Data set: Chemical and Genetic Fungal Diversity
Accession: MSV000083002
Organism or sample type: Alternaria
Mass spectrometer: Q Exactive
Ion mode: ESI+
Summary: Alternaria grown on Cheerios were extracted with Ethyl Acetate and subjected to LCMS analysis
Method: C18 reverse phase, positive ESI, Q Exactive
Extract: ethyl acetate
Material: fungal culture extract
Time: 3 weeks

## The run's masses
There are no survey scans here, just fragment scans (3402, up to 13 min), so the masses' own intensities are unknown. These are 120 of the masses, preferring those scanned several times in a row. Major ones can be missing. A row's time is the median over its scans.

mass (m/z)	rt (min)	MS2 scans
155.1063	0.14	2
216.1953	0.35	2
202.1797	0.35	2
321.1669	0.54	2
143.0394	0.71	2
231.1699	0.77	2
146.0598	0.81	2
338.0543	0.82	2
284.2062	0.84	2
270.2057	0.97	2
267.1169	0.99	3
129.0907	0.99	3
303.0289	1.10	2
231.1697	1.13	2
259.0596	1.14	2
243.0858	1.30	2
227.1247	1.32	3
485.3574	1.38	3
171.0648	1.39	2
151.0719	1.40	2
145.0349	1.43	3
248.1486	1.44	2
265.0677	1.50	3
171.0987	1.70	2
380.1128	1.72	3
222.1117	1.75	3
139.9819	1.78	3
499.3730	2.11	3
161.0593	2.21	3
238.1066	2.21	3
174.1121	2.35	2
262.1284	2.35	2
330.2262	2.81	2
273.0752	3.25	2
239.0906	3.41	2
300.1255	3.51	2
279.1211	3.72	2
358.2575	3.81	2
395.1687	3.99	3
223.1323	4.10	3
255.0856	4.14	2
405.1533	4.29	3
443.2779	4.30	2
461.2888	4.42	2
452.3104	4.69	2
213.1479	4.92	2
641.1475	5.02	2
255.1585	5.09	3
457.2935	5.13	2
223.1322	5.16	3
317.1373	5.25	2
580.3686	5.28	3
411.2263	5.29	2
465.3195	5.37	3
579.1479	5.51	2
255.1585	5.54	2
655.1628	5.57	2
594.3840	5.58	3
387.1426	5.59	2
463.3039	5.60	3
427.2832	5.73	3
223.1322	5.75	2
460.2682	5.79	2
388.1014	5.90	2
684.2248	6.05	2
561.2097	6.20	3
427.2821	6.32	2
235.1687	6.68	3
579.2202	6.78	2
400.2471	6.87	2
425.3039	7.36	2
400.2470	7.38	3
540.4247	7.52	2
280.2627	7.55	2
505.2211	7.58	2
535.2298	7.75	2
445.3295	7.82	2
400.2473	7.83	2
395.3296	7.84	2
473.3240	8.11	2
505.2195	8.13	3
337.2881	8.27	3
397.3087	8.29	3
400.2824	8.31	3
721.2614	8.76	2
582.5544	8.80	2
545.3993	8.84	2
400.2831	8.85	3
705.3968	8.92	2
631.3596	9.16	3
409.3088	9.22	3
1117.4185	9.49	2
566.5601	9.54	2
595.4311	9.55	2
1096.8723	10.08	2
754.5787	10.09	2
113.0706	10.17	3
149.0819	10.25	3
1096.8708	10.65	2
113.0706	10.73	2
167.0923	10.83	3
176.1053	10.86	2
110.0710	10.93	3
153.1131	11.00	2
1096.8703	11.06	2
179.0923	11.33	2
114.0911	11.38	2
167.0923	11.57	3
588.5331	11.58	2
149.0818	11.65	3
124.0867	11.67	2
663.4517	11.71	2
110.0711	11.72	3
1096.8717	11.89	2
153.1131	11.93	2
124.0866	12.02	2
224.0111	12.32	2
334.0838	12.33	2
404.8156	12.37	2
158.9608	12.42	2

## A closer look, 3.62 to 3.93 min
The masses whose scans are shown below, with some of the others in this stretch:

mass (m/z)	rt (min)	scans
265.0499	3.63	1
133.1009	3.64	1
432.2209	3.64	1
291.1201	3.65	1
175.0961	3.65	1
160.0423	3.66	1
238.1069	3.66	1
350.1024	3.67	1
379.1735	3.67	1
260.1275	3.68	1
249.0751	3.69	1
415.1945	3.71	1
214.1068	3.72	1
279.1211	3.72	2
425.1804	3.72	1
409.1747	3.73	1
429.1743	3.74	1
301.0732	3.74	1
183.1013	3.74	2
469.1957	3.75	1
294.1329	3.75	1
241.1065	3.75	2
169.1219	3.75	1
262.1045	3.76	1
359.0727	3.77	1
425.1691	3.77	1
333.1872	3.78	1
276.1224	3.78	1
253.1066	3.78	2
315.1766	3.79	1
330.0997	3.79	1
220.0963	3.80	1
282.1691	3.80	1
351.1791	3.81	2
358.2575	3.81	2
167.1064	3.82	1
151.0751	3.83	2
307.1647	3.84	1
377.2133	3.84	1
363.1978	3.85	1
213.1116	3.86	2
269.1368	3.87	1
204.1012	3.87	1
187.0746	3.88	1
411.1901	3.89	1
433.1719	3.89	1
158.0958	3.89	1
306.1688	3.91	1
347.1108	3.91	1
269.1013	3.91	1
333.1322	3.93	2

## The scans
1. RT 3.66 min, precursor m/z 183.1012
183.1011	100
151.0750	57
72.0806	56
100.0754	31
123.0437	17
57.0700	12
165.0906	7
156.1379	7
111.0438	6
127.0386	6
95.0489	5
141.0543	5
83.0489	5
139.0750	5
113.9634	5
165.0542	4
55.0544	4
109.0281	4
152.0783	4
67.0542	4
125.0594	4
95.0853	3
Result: Ion formula C10H15O3+; adduct and structure open. Confidence 0.98.
Fragment ions: m/z 55.0544 C4H7+; m/z 57.0700 C4H9+; m/z 67.0542 C5H7+; m/z 83.0489 C5H7O+; m/z 95.0489 C6H7O+ loss of C4H8O2; m/z 95.0853 C7H11+ loss of C3H4O3; m/z 109.0281 C6H5O2+ loss of C4H10O; m/z 111.0438 C6H7O2+ loss of C4H8O; m/z 123.0437 C7H7O2+ loss of C3H8O; m/z 125.0594 C7H9O2+ loss of C3H6O; m/z 127.0386 C6H7O3+ loss of C4H8; m/z 139.0750 C8H11O2+ loss of C2H4O; m/z 141.0543 C7H9O3+ loss of C3H6; m/z 151.0750 C9H11O2+ loss of CH4O; m/z 165.0906 C10H13O2+ loss of H2O; m/z 183.1011 C10H15O3+ (precursor)

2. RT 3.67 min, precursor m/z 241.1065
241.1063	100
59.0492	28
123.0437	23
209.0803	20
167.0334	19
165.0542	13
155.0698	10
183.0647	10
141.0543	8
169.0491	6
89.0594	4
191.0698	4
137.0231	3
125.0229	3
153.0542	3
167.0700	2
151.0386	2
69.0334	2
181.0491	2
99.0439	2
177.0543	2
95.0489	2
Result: Likely formula C12H16O5 ([M+H]+, ion C12H17O5+). Confidence 0.95.
Structure candidates for C12H16O5 [M+H]+, most likely first: Pyrenocine E, COc1cc(=O)oc(C)c1C(=O)CC(C)OC (6%); 5-methoxycochlione B, COC1C2=C(OC(C)(C)CC2=O)C2OC2C1O (6%); not listed (88%)
Fragment ions: m/z 59.0492 C3H7O+; m/z 69.0334 C4H5O+; m/z 89.0594 C4H9O2+; m/z 95.0489 C6H7O+; m/z 99.0439 C5H7O2+; m/z 123.0437 C7H7O2+; m/z 125.0229 C6H5O3+; m/z 137.0231 C7H5O3+; m/z 141.0543 C7H9O3+; m/z 151.0386 C8H7O3+ loss of C4H10O2; m/z 153.0542 C8H9O3+ loss of C4H8O2; m/z 155.0698 C8H11O3+ loss of C4H6O2; m/z 165.0542 C9H9O3+ loss of C3H8O2; m/z 167.0334 C8H7O4+ loss of C4H10O; m/z 167.0700 C9H11O3+ loss of C3H6O2; m/z 169.0491 C8H9O4+ loss of C4H8O; m/z 177.0543 C10H9O3+; m/z 181.0491 C9H9O4+ loss of C3H8O; m/z 183.0647 C9H11O4+ loss of C3H6O; m/z 191.0698 C11H11O3+; m/z 209.0803 C11H13O4+ loss of CH4O; m/z 241.1063 C12H17O5+ (precursor)

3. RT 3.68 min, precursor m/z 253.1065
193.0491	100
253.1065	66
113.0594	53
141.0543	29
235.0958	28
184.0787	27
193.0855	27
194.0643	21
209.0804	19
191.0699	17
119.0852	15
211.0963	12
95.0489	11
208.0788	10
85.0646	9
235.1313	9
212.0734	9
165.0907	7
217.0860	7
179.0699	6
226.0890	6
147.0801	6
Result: Ion formula C13H17O5+; adduct and structure open. Confidence 1.00.
Fragment ions: m/z 85.0646 C5H9O+; m/z 95.0489 C6H7O+; m/z 113.0594 C6H9O2+; m/z 119.0852 C9H11+; m/z 141.0543 C7H9O3+; m/z 147.0801 C10H11O+; m/z 165.0907 C10H13O2+ loss of C3H4O3; m/z 179.0699 C10H11O3+ loss of C3H6O2; m/z 191.0699 C11H11O3+ loss of C2H6O2; m/z 193.0491 C10H9O4+ loss of C3H8O; m/z 193.0855 C11H13O3+ loss of C2H4O2; m/z 209.0804 C11H13O4+ loss of C2H4O; m/z 211.0963 C11H15O4+ loss of C2H2O; m/z 217.0860 C13H13O3+ loss of 2 H2O; m/z 235.0958 C13H15O4+ loss of H2O; m/z 253.1065 C13H17O5+ (precursor)

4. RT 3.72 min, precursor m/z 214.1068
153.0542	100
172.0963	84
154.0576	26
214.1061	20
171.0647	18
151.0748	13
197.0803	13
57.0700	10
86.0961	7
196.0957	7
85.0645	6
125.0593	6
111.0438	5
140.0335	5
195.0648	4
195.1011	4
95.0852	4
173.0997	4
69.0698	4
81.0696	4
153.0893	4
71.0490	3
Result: Ion formula C10H16NO4+; adduct and structure open. Confidence 1.00.
Fragment ions: m/z 57.0700 C4H9+; m/z 85.0645 C5H9O+; m/z 86.0961 C5H12N+; m/z 111.0438 C6H7O2+; m/z 125.0593 C7H9O2+ loss of C3H7NO2; m/z 140.0335 C6H6NO3+ loss of C4H10O; m/z 151.0748 C9H11O2+ loss of CH5NO2; m/z 153.0542 C8H9O3+ loss of C2H7NO; m/z 171.0647 C8H11O4+ loss of C2H5N; m/z 172.0963 C8H14NO3+ loss of C2H2O; m/z 196.0957 C10H14NO3+ loss of H2O; m/z 197.0803 C10H13O4+ loss of NH3; m/z 214.1061 C10H16NO4+ (precursor)

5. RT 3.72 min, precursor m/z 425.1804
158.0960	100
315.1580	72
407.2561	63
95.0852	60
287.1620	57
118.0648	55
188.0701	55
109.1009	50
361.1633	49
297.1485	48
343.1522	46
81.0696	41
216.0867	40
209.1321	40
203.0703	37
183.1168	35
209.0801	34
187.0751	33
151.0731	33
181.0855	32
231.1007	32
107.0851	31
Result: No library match. Formula: undetermined. Low-mass fragments fit 158.0960 C11H12N+, 118.0648 C8H8N+, 109.1009 C8H13+, 107.0851 C8H11+, 95.0852 C7H11+, 81.0696 C6H9+.

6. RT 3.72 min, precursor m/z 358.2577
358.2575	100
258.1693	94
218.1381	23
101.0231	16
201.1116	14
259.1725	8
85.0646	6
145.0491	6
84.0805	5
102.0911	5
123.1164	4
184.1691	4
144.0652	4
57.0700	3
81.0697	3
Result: Likely formula C19H35NO5 ([M+H]+, ion C19H36NO5+). Confidence 0.99.
Structure candidates for C19H35NO5 [M+H]+, most likely first: CCCCOC(=O)CCC(=O)OCCN1C(C)(C)CC(O)CC1(C)C (in silico) (20%); CC(C)COC(=O)CCC(=O)OCCN1C(C)(C)CC(O)CC1(C)C (in silico) (3%); not listed (77%)
Fragment ions: m/z 84.0805 C5H10N+; m/z 85.0646 C5H9O+; m/z 101.0231 C4H5O3+; m/z 102.0911 C5H12NO+; m/z 123.1164 C9H15+; m/z 144.0652 C6H10NO3+; m/z 145.0491 C6H9O4+; m/z 184.1691 C11H22NO+; m/z 201.1116 C10H17O4+; m/z 218.1381 C10H20NO4+; m/z 258.1693 C13H24NO4+; m/z 358.2575 C19H36NO5+ (precursor)

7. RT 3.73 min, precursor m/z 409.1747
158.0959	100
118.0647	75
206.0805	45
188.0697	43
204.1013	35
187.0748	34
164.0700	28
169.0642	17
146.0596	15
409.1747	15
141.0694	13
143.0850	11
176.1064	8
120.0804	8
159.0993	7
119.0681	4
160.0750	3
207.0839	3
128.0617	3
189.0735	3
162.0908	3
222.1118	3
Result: Ion formula C23H25N2O5+; adduct and structure open. Confidence 0.94.
Fragment ions: m/z 118.0647 C8H8N+; m/z 120.0804 C8H10N+; m/z 141.0694 C11H9+; m/z 143.0850 C11H11+; m/z 146.0596 C9H8NO+; m/z 158.0959 C11H12N+; m/z 164.0700 C9H10NO2+; m/z 169.0642 C12H9O+; m/z 176.1064 C11H14NO+; m/z 187.0748 C12H11O2+; m/z 188.0697 C11H10NO2+; m/z 204.1013 C12H14NO2+; m/z 206.0805 C11H12NO3+; m/z 409.1747 C23H25N2O5+ (precursor)

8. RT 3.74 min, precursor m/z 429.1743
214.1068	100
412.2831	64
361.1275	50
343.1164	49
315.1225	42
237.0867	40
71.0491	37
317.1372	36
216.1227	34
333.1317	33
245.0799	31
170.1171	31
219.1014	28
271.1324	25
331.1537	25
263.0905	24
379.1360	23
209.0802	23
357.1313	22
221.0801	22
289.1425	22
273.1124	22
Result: Best ion formula, uncertain: C20H29O10+. Confidence 0.60.
Fragment ions: m/z 71.0491 C4H7O+; m/z 209.0802 C11H13O4+; m/z 219.1014 C13H15O3+; m/z 221.0801 C12H13O4+; m/z 263.0905 C14H15O5+; m/z 271.1324 C17H19O3+; m/z 289.1425 C17H21O4+; m/z 315.1225 C18H19O5+; m/z 317.1372 C18H21O5+; m/z 331.1537 C19H23O5+; m/z 333.1317 C18H21O6+; m/z 343.1164 C19H19O6+; m/z 357.1313 C20H21O6+; m/z 361.1275 C19H21O7+

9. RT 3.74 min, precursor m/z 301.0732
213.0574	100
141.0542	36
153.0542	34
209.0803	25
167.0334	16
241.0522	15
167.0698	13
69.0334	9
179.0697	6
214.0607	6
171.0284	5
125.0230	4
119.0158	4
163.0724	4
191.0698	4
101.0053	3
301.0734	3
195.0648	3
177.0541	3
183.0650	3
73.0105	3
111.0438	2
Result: Likely formula C13H16O6S ([M+H]+, ion C13H17O6S+). Confidence 0.98.
Structure candidates for C13H16O6S [M+H]+, most likely first: COc1cc(=O)oc(C)c1C(=O)CC(C)SCC(=O)O (in silico) (8%); COc1cc(=O)oc(C)c1C(=O)C(OC(C)=O)C(C)S (in silico) (3%); not listed (89%)
Fragment ions: m/z 69.0334 C4H5O+; m/z 119.0158 C4H7O2S+; m/z 125.0230 C6H5O3+; m/z 141.0542 C7H9O3+; m/z 153.0542 C8H9O3+; m/z 167.0334 C8H7O4+; m/z 167.0698 C9H11O3+; m/z 171.0284 C7H7O5+; m/z 179.0697 C10H11O3+; m/z 209.0803 C11H13O4+ loss of C2H4O2S; m/z 213.0574 C10H13O3S+ loss of C3H4O3; m/z 241.0522 C11H13O4S+ loss of C2H4O2; m/z 301.0734 C13H17O6S+ (precursor)

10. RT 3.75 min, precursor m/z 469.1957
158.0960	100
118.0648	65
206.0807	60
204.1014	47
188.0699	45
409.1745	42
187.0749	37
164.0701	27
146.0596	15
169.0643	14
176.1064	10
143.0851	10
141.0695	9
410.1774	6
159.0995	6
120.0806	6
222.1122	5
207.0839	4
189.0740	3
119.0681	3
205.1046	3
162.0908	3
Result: Ion formula C25H29N2O7+; adduct and structure open. Confidence 0.95.
Fragment ions: m/z 118.0648 C8H8N+; m/z 120.0806 C8H10N+; m/z 141.0695 C11H9+; m/z 143.0851 C11H11+; m/z 146.0596 C9H8NO+; m/z 158.0960 C11H12N+; m/z 164.0701 C9H10NO2+; m/z 169.0643 C12H9O+; m/z 176.1064 C11H14NO+; m/z 187.0749 C12H11O2+; m/z 188.0699 C11H10NO2+; m/z 204.1014 C12H14NO2+; m/z 206.0807 C11H12NO3+; m/z 222.1122 C12H16NO3+; m/z 409.1745 C23H25N2O5+ loss of C2H4O2

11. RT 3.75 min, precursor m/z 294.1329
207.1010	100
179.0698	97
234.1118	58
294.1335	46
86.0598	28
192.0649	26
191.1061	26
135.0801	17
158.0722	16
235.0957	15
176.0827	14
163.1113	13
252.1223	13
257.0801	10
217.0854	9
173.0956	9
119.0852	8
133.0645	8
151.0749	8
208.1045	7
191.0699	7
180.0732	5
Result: Ion formula C15H20NO5+; adduct and structure open. Confidence 1.00.
Fragment ions: m/z 86.0598 C4H8NO+; m/z 119.0852 C9H11+; m/z 133.0645 C9H9O+; m/z 135.0801 C9H11O+; m/z 151.0749 C9H11O2+; m/z 158.0722 C11H10O+•; m/z 163.1113 C11H15O+; m/z 173.0956 C12H13O+; m/z 176.0827 C11H12O2+•; m/z 179.0698 C10H11O3+; m/z 191.0699 C11H11O3+; m/z 191.1061 C12H15O2+; m/z 192.0649 C10H10NO3+; m/z 207.1010 C12H15O3+ loss of C3H5NO2; m/z 217.0854 C13H13O3+ loss of C2H7NO2; m/z 234.1118 C13H16NO3+ loss of C2H4O2; m/z 235.0957 C13H15O4+ loss of C2H5NO; m/z 252.1223 C13H18NO4+ loss of C2H2O; m/z 294.1335 C15H20NO5+ (precursor)

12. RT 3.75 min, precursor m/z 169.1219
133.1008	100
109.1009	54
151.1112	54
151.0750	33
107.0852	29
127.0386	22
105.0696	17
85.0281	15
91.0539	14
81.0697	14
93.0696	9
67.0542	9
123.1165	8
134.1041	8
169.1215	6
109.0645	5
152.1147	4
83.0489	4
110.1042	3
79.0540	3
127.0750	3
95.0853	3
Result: Ion formula C10H17O2+; adduct and structure open. Confidence 1.00.
Fragment ions: m/z 67.0542 C5H7+; m/z 81.0697 C6H9+ loss of C4H8O2; m/z 85.0281 C4H5O2+ loss of C6H12; m/z 91.0539 C7H7+; m/z 93.0696 C7H9+ loss of C3H8O2; m/z 105.0696 C8H9+; m/z 107.0852 C8H11+ loss of C2H6O2; m/z 109.0645 C7H9O+ loss of C3H8O; m/z 109.1009 C8H13+ loss of C2H4O2; m/z 123.1165 C9H15+ loss of CH2O2; m/z 133.1008 C10H13+ loss of 2 H2O; m/z 151.1112 C10H15O+ loss of H2O; m/z 169.1215 C10H17O2+ (precursor)

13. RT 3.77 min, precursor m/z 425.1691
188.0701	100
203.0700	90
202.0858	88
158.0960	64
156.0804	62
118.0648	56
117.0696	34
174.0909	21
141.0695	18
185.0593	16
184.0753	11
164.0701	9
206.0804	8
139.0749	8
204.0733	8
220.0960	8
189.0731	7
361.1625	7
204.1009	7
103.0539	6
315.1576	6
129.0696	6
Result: Likely formula C23H24N2O6 ([M+H]+, ion C23H25N2O6+). Confidence 0.73. Class: Carboxylic acids and derivatives.
Fragment ions: m/z 103.0539 C8H7+; m/z 117.0696 C9H9+; m/z 118.0648 C8H8N+; m/z 129.0696 C10H9+; m/z 139.0749 C8H11O2+; m/z 141.0695 C11H9+; m/z 156.0804 C11H10N+; m/z 158.0960 C11H12N+; m/z 164.0701 C9H10NO2+; m/z 174.0909 C11H12NO+; m/z 184.0753 C12H10NO+; m/z 185.0593 C12H9O2+; m/z 188.0701 C11H10NO2+; m/z 202.0858 C12H12NO2+; m/z 203.0700 C12H11O3+; m/z 204.1009 C12H14NO2+; m/z 206.0804 C11H12NO3+; m/z 220.0960 C12H14NO3+; m/z 315.1576 C19H23O4+

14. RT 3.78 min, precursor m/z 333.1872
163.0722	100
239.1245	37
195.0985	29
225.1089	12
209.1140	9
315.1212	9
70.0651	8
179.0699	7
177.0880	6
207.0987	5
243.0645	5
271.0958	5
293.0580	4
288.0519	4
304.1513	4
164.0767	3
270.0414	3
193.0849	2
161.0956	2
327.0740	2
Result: Likely formula C12H24N6O5 ([M+H]+, ion C12H25N6O5+). Confidence 0.93.
Structure candidates for C12H24N6O5 [M+H]+, most likely first: COCN(COC)c1nc(NCO)nc(N(COC)COC)n1 (47%); COCNc1nc(N(CO)COC)nc(N(COC)COC)n1 (30%); not listed (23%)
Fragment ions: m/z 70.0651 C4H8N+; m/z 163.0722 C6H7N6+; m/z 177.0880 C7H9N6+; m/z 239.1245 C9H15N6O2+

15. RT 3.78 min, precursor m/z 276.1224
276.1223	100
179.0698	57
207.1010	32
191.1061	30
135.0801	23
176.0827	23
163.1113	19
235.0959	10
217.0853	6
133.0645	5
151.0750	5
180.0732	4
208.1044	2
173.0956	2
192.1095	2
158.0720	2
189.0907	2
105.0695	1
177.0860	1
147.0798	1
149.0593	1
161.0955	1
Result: Ion formula C15H18NO4+; adduct and structure open. Confidence 0.97.
Fragment ions: m/z 133.0645 C9H9O+; m/z 135.0801 C9H11O+; m/z 151.0750 C9H11O2+; m/z 163.1113 C11H15O+; m/z 176.0827 C11H12O2+•; m/z 179.0698 C10H11O3+ loss of C5H7NO; m/z 191.1061 C12H15O2+ loss of C3H3NO2; m/z 207.1010 C12H15O3+ loss of C3H3NO; m/z 217.0853 C13H13O3+ loss of C2H5NO; m/z 235.0959 C13H15O4+ loss of C2H3N; m/z 276.1223 C15H18NO4+ (precursor)

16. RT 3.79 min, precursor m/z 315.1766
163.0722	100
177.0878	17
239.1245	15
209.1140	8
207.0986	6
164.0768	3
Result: Elutes with scan 14, and the two masses fit one molecule, C12H24N6O5, as [M+H]+ there and [M+H-H2O]+ here. The ion is then C12H23N6O4+.
Fragment ions: m/z 163.0722 C6H7N6+; m/z 209.1140 C8H13N6O+; m/z 239.1245 C9H15N6O2+ loss of C3H8O2

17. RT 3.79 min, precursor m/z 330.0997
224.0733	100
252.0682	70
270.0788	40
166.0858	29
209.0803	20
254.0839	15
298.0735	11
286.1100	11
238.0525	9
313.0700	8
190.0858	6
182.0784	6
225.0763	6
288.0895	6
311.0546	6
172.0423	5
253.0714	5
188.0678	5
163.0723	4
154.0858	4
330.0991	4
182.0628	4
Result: Ion formula C14H20NO6S+; adduct and structure open. Confidence 1.00.
Fragment ions: m/z 154.0858 C8H12NO2+; m/z 166.0858 C9H12NO2+; m/z 172.0423 C7H10NO2S+; m/z 190.0858 C11H12NO2+; m/z 209.0803 C11H13O4+; m/z 224.0733 C11H14NO2S+; m/z 238.0525 C11H12NO3S+ loss of C3H8O3; m/z 252.0682 C12H14NO3S+ loss of C2H6O3; m/z 254.0839 C12H16NO3S+ loss of C2H4O3; m/z 270.0788 C12H16NO4S+ loss of C2H4O2; m/z 286.1100 C13H20NO4S+ loss of CO2; m/z 288.0895 C12H18NO5S+ loss of C2H2O; m/z 298.0735 C13H16NO5S+ loss of CH4O; m/z 330.0991 C14H20NO6S+ (precursor)

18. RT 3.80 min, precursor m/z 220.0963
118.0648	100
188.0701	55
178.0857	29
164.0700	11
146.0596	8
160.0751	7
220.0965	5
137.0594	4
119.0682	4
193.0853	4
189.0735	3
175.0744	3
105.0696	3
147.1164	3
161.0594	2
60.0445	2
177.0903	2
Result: Ion formula C12H14NO3+; adduct and structure open. Confidence 1.00.
Fragment ions: m/z 118.0648 C8H8N+; m/z 137.0594 C8H9O2+ loss of C4H5NO; m/z 146.0596 C9H8NO+ loss of C3H6O2; m/z 160.0751 C10H10NO+ loss of C2H4O2; m/z 164.0700 C9H10NO2+ loss of C3H4O; m/z 178.0857 C10H12NO2+ loss of C2H2O; m/z 188.0701 C11H10NO2+ loss of CH4O; m/z 193.0853 C11H13O3+ loss of HCN; m/z 220.0965 C12H14NO3+ (precursor)

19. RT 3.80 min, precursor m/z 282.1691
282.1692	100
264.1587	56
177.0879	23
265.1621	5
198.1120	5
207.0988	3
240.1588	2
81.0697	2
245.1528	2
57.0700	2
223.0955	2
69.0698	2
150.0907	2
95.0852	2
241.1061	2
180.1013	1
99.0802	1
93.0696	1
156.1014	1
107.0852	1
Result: Likely formula C15H23NO4 ([M+H]+, ion C15H24NO4+). Confidence 0.90.
Structure candidates for C15H23NO4 [M+H]+, most likely first: ethyl 4-[bis(2-hydroxypropyl)amino]benzoate, CCOC(=O)c1ccc(N(CC(C)O)CC(C)O)cc1 (16%); not listed (84%)
Fragment ions: m/z 198.1120 C10H16NO3+ loss of C5H8O; m/z 264.1587 C15H22NO3+ loss of H2O; m/z 282.1692 C15H24NO4+ (precursor)

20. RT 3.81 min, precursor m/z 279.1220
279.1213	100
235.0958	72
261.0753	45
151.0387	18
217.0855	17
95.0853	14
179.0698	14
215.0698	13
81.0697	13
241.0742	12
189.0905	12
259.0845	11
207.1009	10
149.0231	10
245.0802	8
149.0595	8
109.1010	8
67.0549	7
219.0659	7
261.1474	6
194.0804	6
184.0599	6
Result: Likely formula C15H18O5 ([M+H]+, ion C15H19O5+). Confidence 0.84.
Fragment ions: m/z 67.0549 C5H7+; m/z 81.0697 C6H9+; m/z 95.0853 C7H11+; m/z 109.1010 C8H13+; m/z 149.0231 C8H5O3+; m/z 149.0595 C9H9O2+; m/z 151.0387 C8H7O3+; m/z 179.0698 C10H11O3+; m/z 189.0905 C12H13O2+ loss of C3H6O3; m/z 207.1009 C12H15O3+ loss of C3H4O2; m/z 215.0698 C13H11O3+; m/z 217.0855 C13H13O3+ loss of C2H6O2; m/z 235.0958 C13H15O4+ loss of C2H4O; m/z 245.0802 C14H13O4+; m/z 279.1213 C15H19O5+ (precursor)

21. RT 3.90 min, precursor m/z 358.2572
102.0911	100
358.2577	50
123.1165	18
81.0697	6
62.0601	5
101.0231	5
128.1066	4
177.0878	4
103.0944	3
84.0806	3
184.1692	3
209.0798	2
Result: Best ion formula, uncertain: C19H36NO5+. Confidence 0.61.
Structure candidates for C19H35NO5 [M+H]+, most likely first: CCCCOC(=O)CCC(=O)OC1CC(C)(C)N(CCO)C(C)(C)C1 (in silico) (12%); not listed (88%)
Fragment ions: m/z 62.0601 C2H8NO+; m/z 81.0697 C6H9+; m/z 101.0231 C4H5O3+; m/z 102.0911 C5H12NO+; m/z 123.1165 C9H15+; m/z 128.1066 C7H14NO+; m/z 358.2577 C19H36NO5+ (precursor)

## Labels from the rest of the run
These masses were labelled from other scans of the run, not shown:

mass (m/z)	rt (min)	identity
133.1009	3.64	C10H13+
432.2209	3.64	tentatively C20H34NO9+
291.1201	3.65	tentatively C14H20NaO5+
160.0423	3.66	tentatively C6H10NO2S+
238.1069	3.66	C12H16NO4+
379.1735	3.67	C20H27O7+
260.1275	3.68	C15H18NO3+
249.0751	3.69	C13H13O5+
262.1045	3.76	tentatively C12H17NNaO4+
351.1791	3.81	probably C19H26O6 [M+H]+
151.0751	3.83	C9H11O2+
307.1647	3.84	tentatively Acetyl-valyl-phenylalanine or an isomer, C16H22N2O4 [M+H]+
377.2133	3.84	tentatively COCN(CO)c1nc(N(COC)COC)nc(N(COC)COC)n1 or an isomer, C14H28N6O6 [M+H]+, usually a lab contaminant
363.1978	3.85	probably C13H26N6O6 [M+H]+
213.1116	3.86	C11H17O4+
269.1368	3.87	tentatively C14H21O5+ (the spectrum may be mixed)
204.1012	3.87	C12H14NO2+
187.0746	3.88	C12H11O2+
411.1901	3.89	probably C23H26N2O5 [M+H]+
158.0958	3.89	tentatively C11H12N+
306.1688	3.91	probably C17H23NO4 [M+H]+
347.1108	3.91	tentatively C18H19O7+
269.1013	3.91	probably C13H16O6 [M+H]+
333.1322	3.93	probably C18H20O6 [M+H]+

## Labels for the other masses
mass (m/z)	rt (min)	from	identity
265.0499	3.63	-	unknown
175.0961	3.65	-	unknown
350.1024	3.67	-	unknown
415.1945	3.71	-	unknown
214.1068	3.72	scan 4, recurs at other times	C10H16NO4+ (perhaps background, or a peak's tail)
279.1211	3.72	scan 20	probably C15H18O5 [M+H]+
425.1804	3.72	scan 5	unknown
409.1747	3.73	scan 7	C23H25N2O5+
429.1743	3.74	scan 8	tentatively C20H29O10+
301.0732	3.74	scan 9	probably C13H16O6S [M+H]+
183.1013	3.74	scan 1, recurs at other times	C10H15O3+ (perhaps background, or a peak's tail)
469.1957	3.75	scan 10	C25H29N2O7+
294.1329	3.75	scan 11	C15H20NO5+
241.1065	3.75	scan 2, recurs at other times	probably C12H16O5 [M+H]+ (perhaps background, or a peak's tail)
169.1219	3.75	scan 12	C10H17O2+
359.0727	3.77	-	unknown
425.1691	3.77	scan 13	probably C23H24N2O6 [M+H]+
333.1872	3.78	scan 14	probably C12H24N6O5 [M+H]+
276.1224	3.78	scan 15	C15H18NO4+
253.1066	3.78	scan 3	C13H17O5+
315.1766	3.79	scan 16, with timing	probably [M+H-H2O]+ of the molecule that gives 333.1872 (C12H24N6O5)
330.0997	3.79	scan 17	C14H20NO6S+
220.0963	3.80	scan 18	C12H14NO3+
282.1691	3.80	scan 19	probably C15H23NO4 [M+H]+
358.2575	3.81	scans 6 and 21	probably C19H35NO5 [M+H]+
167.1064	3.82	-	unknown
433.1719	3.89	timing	probably [M+Na]+ of the molecule that gives 411.1901 (C23H26N2O5)

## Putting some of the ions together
- At 3.78 min, 2 masses probably come from one molecule, C12H24N6O5: 333.1872 [M+H]+ and 315.1766 [M+H-H2O]+.
- At 3.89 min, 2 masses probably come from one molecule, C23H26N2O5: 411.1901 [M+H]+ and 433.1719 [M+Na]+.